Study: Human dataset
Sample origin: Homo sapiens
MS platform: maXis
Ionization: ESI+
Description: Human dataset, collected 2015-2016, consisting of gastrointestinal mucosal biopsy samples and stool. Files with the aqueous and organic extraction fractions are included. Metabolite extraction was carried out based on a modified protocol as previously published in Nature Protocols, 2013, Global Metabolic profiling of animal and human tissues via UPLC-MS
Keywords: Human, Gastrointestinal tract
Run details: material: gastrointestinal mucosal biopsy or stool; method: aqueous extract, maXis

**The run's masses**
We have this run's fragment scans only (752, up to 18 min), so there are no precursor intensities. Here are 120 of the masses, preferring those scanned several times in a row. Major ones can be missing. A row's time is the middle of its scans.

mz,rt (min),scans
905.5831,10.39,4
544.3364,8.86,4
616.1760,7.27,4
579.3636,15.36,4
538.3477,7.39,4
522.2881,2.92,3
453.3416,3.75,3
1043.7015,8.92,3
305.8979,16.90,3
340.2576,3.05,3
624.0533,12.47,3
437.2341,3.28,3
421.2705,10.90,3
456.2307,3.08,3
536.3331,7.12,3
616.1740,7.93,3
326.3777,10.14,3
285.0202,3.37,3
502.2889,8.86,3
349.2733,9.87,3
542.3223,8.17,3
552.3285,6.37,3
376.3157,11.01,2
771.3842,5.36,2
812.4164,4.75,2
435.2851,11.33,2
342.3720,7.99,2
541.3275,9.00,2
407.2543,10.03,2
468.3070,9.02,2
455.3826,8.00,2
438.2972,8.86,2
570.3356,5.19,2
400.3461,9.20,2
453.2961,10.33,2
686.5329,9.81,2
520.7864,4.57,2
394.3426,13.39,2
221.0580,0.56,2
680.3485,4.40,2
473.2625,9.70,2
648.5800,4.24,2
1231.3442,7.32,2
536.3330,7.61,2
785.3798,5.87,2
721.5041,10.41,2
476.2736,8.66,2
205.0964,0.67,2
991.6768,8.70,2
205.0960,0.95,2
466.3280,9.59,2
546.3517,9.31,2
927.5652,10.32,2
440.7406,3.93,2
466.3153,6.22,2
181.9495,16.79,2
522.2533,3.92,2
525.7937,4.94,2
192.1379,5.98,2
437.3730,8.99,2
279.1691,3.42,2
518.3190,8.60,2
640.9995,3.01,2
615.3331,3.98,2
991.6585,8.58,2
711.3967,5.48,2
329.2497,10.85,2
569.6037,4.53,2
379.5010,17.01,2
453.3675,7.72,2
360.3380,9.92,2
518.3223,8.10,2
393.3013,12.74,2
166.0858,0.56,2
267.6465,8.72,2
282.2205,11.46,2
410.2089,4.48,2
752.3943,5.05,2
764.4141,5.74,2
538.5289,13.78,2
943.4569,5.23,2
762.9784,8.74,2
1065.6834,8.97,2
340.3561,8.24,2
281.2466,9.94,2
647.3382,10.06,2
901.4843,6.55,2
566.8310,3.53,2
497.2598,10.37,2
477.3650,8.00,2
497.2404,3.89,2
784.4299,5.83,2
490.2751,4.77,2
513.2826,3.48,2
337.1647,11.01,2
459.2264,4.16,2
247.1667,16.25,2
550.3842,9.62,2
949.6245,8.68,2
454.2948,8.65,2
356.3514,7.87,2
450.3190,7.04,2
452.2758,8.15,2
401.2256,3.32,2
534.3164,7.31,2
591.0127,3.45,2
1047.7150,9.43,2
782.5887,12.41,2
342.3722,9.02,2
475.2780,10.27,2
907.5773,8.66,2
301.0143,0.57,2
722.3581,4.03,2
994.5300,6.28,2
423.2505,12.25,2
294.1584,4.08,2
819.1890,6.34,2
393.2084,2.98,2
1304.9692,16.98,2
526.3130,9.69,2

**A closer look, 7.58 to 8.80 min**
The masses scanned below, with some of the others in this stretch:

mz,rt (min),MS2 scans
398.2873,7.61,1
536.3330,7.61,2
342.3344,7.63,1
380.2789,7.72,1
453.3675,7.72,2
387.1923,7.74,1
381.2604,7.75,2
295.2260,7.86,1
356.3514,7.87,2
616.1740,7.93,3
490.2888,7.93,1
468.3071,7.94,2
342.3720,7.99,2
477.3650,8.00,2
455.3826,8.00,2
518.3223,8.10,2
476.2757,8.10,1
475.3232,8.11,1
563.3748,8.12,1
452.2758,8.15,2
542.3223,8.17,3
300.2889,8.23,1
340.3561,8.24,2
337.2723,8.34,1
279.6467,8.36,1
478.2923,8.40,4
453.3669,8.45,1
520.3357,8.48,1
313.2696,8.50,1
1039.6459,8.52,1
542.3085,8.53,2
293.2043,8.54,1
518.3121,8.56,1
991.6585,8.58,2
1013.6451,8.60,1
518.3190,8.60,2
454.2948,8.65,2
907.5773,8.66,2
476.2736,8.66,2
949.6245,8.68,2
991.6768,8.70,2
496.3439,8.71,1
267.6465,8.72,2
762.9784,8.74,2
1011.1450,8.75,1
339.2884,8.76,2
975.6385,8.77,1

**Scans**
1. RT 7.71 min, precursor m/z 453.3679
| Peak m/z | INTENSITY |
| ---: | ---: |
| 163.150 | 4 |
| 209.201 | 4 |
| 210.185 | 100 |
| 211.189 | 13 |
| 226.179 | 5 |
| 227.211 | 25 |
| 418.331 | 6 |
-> Best ion formula, uncertain: C26H49N2O4+. Confidence 0.85.
Peak assignments:
  418.331 = C26H44NO3+ loss of H2O + NH3
  227.211 = C13H27N2O+
  226.179 = C13H24NO2+
  210.185 = C13H24NO+
  209.201 = C13H25N2+

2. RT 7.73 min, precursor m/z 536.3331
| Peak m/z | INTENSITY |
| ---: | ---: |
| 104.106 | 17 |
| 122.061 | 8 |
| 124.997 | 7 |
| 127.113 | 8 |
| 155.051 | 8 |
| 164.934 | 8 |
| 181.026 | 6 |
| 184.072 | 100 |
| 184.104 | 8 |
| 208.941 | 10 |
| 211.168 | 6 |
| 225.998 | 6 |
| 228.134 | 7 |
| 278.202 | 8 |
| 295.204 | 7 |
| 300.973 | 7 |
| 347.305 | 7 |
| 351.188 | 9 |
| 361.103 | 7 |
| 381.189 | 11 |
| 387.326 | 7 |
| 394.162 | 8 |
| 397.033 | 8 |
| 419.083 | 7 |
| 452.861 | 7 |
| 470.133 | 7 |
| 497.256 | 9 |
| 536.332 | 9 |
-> Best ion formula, uncertain: C26H51NO8P+. Confidence 0.52. Class: Glycerophospholipids.
Peak assignments:
  536.332 = C26H51NO8P+ (precursor)
  394.162 = C16H29NO8P+
  295.204 = C14H32O4P+
  228.134 = C8H23NO4P+
  211.168 = C13H23O2+
  184.072 = C5H15NO4P+
  181.026 = C5H10O5P+
  127.113 = C8H15O+
  122.061 = C7H8NO+
  104.106 = C5H14NO+

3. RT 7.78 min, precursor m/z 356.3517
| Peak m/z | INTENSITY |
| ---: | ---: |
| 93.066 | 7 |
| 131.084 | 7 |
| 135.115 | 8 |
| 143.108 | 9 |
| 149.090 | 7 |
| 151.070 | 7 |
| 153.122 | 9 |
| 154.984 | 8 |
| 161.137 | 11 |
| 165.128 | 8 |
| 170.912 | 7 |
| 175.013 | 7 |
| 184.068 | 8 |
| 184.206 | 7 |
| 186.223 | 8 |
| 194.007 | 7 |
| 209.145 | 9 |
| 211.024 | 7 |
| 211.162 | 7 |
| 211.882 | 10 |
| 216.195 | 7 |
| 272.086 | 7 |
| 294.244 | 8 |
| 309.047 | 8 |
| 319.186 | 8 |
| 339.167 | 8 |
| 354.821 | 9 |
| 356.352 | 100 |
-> Best ion formula, uncertain: C22H46NO2+. A better scan would help confirm this.

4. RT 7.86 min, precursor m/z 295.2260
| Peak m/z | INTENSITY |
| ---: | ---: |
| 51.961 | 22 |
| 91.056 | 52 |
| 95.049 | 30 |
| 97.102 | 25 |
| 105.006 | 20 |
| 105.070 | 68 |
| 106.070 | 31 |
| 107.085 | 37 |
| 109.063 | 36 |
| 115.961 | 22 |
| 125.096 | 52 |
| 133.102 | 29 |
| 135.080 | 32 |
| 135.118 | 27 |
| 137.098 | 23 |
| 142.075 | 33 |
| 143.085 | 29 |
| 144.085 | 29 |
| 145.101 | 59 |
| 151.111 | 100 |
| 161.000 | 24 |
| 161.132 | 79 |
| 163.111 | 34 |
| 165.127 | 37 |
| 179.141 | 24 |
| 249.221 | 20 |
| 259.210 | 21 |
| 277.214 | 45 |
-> Ion formula C18H31O3+; adduct and structure open. Confidence 0.97.
Peak assignments:
  277.214 = C18H29O2+ loss of H2O
  249.221 = C17H29O+ loss of CH2O2
  165.127 = C11H17O+
  163.111 = C11H15O+
  161.132 = C12H17+
  151.111 = C10H15O+
  145.101 = C11H13+
  143.085 = C11H11+
  135.080 = C9H11O+
  133.102 = C10H13+
  125.096 = C8H13O+
  109.063 = C7H9O+
  107.085 = C8H11+
  105.070 = C8H9+
  97.102 = C7H13+
  95.049 = C6H7O+

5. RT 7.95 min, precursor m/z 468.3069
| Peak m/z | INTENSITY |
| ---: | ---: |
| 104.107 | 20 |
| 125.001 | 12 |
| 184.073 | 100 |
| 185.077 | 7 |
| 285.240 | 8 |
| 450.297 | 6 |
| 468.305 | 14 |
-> Fragments are those of a lysophosphatidylcholine. Mass fits LPC 14:0, C22H46NO7P, as [M+H]+. Branching and the place of the chain on the backbone are not determined.
Peak assignments:
  468.305 = C22H47NO7P+ (precursor)
  450.297 = C22H45NO6P+ loss of H2O
  285.240 = C17H33O3+
  184.073 = C5H15NO4P+
  125.001 = C2H6O4P+
  104.107 = C5H14NO+

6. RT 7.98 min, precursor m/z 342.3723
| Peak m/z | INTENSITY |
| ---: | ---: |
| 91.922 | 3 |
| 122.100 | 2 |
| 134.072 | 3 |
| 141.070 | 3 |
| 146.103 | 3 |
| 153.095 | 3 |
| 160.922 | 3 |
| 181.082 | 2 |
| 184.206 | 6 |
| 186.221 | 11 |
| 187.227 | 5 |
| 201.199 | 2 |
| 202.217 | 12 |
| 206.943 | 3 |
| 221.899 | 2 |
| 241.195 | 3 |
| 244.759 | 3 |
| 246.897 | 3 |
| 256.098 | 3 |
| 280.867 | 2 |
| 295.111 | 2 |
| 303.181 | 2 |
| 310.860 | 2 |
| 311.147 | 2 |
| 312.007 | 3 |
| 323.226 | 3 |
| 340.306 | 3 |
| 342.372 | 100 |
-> Best ion formula, uncertain: C22H48NO+.

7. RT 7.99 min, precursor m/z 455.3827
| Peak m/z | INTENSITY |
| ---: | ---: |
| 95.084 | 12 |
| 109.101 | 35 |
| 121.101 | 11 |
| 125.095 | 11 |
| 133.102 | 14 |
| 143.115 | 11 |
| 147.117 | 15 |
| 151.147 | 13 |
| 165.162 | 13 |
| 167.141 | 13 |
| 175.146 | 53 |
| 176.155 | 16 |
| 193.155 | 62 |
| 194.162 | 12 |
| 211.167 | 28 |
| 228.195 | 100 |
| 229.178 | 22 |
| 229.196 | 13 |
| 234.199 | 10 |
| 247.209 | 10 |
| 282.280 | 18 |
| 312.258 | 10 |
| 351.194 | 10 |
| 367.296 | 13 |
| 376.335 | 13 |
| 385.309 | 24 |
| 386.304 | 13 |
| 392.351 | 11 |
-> Possibly a dimer of the ion at 228.195. By mass alone: 147.117 C11H15+. Formula: undetermined. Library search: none.

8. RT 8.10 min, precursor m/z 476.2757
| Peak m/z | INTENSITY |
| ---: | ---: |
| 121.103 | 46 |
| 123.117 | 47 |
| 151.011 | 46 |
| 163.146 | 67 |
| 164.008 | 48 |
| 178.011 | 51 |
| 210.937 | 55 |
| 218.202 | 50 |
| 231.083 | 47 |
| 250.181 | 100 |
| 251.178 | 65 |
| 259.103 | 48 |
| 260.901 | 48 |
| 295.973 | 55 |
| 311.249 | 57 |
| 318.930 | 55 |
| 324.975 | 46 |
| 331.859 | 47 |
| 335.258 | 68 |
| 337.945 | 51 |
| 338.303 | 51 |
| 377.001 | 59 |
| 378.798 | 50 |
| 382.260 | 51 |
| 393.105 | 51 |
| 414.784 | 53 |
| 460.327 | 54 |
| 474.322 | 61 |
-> LPE 18:3, C23H42NO7P, [M+H]+; lysophosphatidylethanolamine by its class-specific fragments. Double-bond position and branching are not determined.
Peak assignments:
  338.303 = C21H40NO2+
  335.258 = C21H35O3+
  250.181 = C15H24NO2+
  178.011 = CH9NO7P+
  123.117 = C9H15+

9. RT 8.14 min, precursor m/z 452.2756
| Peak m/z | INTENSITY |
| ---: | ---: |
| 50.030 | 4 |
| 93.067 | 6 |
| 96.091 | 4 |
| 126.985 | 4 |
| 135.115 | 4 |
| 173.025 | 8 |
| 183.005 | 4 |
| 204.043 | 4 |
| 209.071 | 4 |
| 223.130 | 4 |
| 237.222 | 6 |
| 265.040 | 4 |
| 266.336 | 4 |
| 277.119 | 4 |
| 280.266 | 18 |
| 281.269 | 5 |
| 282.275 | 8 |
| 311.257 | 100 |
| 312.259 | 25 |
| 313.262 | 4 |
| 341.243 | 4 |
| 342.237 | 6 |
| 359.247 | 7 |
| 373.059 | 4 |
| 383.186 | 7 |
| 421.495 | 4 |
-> LPE 16:1, C21H42NO7P, [M+H]+; lysophosphatidylethanolamine by its class-specific fragments. Double-bond position and branching are not determined.
Peak assignments:
  342.237 = C15H37NO5P+
  341.243 = C16H38O5P+
  311.257 = C19H35O3+
  280.266 = C18H34NO+
  277.119 = C12H22O5P+
  237.222 = C16H29O+
  183.005 = C4H8O6P+

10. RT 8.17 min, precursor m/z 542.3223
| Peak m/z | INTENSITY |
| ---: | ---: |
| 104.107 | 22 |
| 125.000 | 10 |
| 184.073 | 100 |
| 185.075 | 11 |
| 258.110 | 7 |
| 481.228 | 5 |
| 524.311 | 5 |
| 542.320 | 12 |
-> Likely the lipid LPC 20:5 (C28H48NO7P, [M+H]+). Confidence 0.80.
Peak assignments:
  542.320 = C28H49NO7P+ (precursor)
  524.311 = C28H47NO6P+ loss of H2O
  184.073 = C5H15NO4P+
  125.000 = C2H6O4P+
  104.107 = C5H14NO+

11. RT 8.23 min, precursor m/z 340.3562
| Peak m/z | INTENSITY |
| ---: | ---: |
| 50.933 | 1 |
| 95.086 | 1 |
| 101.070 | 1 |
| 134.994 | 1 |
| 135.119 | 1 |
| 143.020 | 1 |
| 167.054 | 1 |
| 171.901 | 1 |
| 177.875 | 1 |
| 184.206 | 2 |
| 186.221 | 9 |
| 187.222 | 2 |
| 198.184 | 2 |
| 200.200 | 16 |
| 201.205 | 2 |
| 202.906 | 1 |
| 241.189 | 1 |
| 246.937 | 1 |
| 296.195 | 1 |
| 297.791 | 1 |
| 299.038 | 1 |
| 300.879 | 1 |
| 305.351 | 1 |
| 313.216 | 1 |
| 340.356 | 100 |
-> Best ion formula, uncertain: C22H46NO+. A better scan would help confirm this. Confidence 0.78.
Peak assignments:
  340.356 = C22H46NO+ (precursor)
  200.200 = C12H26NO+
  198.184 = C12H24NO+
  186.221 = C12H28N+
  184.206 = C12H26N+
  95.086 = C7H11+

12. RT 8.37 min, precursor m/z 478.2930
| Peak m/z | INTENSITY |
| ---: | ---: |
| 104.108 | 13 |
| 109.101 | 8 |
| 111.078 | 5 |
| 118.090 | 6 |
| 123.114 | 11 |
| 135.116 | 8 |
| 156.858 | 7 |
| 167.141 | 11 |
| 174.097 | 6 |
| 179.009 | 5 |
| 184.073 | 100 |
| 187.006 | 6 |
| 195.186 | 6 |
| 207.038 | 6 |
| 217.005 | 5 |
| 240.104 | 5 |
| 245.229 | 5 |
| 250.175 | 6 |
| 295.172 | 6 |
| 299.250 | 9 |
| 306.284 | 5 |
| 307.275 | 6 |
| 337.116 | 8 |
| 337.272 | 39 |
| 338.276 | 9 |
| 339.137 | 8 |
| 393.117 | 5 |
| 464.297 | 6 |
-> Best ion formula, uncertain: C23H45NO7P+. Confidence 0.56. Class: Glycerophospholipids.
Peak assignments:
  337.272 = C21H37O3+
  184.073 = C5H15NO4P+
  179.009 = C5H8O5P+
  167.141 = C11H19O+
  135.116 = C10H15+
  109.101 = C8H13+
  104.108 = C5H14NO+

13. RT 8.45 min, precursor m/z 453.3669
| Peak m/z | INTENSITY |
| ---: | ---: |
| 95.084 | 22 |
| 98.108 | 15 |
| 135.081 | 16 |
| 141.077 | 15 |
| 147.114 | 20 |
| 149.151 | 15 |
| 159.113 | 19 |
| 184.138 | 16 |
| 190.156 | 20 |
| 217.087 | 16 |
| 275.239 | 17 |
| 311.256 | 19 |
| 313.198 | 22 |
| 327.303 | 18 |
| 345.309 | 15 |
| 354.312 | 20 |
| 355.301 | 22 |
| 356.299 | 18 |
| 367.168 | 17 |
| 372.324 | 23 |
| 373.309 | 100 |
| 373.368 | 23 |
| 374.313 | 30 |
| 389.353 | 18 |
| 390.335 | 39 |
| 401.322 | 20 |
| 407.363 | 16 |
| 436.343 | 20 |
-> Formula only (level 4): C26H48N2O4, [M+H]+.
Peak assignments:
  436.343 = C26H46NO4+ loss of NH3
  407.363 = C25H47N2O2+ loss of CH2O2
  390.335 = C25H44NO2+ loss of CH5NO2
  389.353 = C25H45N2O+ loss of CH2O2 + H2O
  373.309 = C25H41O2+
  372.324 = C25H42NO+
  355.301 = C25H39O+
  345.309 = C19H41N2O3+
  327.303 = C24H39+
  311.256 = C19H35O3+
  275.239 = C19H31O+
  217.087 = C13H13O3+
  159.113 = C7H15N2O2+
  147.114 = C6H15N2O2+
  135.081 = C9H11O+
  95.084 = C7H11+

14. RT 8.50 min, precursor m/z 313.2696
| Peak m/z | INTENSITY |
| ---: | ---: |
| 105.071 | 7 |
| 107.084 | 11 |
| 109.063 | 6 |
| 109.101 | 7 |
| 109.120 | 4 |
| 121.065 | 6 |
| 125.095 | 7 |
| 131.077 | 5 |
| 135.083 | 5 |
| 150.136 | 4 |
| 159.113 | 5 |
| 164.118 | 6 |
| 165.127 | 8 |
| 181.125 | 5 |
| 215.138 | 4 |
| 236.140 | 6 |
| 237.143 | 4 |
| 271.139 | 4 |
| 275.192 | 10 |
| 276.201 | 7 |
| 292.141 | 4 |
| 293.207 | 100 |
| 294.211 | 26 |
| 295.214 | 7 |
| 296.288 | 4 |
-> Best ion formula, uncertain: C19H37O3+. A better scan would help confirm this. Much of the strong signal is not assigned to this ion.

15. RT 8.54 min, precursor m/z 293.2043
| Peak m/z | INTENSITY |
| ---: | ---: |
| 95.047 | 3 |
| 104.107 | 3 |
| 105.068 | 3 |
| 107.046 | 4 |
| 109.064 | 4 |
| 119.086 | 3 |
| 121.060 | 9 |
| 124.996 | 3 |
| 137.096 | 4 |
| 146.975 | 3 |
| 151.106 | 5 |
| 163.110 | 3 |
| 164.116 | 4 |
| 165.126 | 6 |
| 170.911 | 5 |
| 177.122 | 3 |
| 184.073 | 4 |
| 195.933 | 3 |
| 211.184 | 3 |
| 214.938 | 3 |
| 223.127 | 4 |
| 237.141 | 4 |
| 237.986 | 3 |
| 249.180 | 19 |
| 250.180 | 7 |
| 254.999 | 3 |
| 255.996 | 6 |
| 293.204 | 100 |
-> Mass differences fit C4H8 to 237.141. By mass alone: 151.106 C5H15N2O3+, 119.086 C9H11+, 104.107 C5H14NO+. Commonly read as 104.107 (choline), though other structures fit. Formula: undetermined. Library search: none.

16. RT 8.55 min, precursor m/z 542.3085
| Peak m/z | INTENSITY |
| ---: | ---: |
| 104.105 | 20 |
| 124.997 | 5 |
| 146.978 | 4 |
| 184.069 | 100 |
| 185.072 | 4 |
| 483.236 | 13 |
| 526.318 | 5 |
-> Best ion formula, uncertain: C24H49NO10P+. This ion alone may not settle the call.

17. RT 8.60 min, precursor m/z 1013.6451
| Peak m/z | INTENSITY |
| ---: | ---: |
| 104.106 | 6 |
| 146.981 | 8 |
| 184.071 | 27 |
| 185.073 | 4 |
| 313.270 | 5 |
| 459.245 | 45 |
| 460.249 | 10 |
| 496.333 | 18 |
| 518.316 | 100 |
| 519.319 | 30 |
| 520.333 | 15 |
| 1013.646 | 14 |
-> Ion formula C48H100N2NaO14P2+; adduct and structure open.

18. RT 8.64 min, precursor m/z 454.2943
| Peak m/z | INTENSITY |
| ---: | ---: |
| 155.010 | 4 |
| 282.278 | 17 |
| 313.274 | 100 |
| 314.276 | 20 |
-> Lipid LPE 16:0 (C21H44NO7P, [M+H]+), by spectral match. The spectrum gives chain length, not branching or attachment site.
Peak assignments:
  313.274 = C19H37O3+
  282.278 = C18H36NO+
  155.010 = C3H8O5P+

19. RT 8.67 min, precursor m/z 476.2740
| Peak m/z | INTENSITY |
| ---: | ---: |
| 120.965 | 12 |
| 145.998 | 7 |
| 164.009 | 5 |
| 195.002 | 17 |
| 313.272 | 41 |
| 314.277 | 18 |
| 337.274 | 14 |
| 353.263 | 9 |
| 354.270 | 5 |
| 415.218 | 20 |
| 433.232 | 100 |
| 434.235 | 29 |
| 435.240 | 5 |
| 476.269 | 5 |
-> Comes out with scan 18, and the two masses fit one molecule, C21H44NO7P, as [M+H]+ there and [M+Na]+ here. The ion is then C21H44NNaO7P+.
Peak assignments:
  476.269 = C21H44NNaO7P+ (precursor)
  433.232 = C19H39NaO7P+ loss of C2H5N
  415.218 = C19H37NaO6P+ loss of C2H7NO
  353.263 = C19H38NaO4+
  313.272 = C19H37O3+
  195.002 = C3H9NaO6P+
  145.998 = C2H6NNaO3P+

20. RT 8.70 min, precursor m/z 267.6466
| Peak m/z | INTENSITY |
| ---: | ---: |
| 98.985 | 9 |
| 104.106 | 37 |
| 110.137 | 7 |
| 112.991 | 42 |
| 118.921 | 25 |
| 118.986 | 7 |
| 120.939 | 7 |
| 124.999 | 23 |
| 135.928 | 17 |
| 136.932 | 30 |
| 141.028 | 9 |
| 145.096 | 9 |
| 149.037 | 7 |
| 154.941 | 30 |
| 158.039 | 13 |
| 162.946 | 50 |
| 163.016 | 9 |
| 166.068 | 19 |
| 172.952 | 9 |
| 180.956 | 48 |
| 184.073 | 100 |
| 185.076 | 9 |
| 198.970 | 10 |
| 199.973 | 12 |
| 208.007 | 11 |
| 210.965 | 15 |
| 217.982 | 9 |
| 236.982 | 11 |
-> Likely inorganic or metal-containing ion. A better scan would help confirm this. Confidence 0.78.

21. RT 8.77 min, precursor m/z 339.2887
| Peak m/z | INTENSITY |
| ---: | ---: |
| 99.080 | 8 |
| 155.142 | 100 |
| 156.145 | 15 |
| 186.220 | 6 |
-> Best ion formula, uncertain: C21H39O3+. Confidence 0.55.
Peak assignments:
  155.142 = C10H19O+
  99.080 = C6H11O+

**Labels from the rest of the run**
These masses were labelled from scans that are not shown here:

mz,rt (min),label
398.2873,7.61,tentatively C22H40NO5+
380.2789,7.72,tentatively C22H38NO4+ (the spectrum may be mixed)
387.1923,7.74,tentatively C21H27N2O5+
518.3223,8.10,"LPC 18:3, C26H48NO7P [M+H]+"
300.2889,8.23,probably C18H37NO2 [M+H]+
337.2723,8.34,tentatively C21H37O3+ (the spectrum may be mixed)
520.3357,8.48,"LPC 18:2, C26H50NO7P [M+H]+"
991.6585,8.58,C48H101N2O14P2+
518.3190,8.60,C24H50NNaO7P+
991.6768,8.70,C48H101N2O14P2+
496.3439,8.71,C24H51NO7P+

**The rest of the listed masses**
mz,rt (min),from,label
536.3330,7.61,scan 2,tentatively C26H51NO8P+
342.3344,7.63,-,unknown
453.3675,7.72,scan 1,tentatively C26H49N2O4+
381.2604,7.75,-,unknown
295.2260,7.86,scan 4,C18H31O3+
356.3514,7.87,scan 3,tentatively C22H46NO2+
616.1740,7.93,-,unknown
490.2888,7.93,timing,probably [M+Na]+ of the molecule that gives 468.3071 (LPC 14:0)
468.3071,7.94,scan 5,"LPC 14:0, C22H46NO7P [M+H]+"
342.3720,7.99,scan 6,tentatively C22H48NO+
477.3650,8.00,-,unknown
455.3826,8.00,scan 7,unknown
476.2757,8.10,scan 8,"LPE 18:3, C23H42NO7P [M+H]+"
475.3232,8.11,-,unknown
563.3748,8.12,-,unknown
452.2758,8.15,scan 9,"LPE 16:1, C21H42NO7P [M+H]+"
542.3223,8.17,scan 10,"likely LPC 20:5, C28H48NO7P [M+H]+"
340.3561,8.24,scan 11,tentatively C22H46NO+
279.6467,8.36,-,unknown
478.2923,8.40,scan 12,tentatively C23H45NO7P+
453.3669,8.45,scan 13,probably C26H48N2O4 [M+H]+
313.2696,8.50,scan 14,tentatively C19H37O3+ (the spectrum may be mixed)
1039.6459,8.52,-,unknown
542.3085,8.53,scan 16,tentatively C24H49NO10P+
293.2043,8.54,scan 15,unknown
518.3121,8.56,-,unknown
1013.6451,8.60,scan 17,probably C48H100N2NaO14P2+
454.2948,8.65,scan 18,"putatively LPE 16:0, C21H44NO7P [M+H]+"
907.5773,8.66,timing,probably [2M+H]+ of the molecule that gives 454.2948 (putatively LPE 16:0)
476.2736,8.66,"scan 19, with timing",probably [M+Na]+ of the molecule that gives 454.2948 (putatively LPE 16:0)
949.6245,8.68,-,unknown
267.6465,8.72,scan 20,probably an inorganic or metal-containing ion
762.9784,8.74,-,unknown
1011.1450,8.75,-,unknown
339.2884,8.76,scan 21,tentatively C21H39O3+
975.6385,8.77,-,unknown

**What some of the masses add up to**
- At 7.94 min, 2 masses probably come from one molecule, LPC 14:0 (C22H46NO7P): 468.3071 [M+H]+ and 490.2888 [M+Na]+.
- At 8.65 min, 3 masses probably come from one molecule, putatively LPE 16:0 (C21H44NO7P): 454.2948 [M+H]+, 476.2736 [M+Na]+ and 907.5773 [2M+H]+.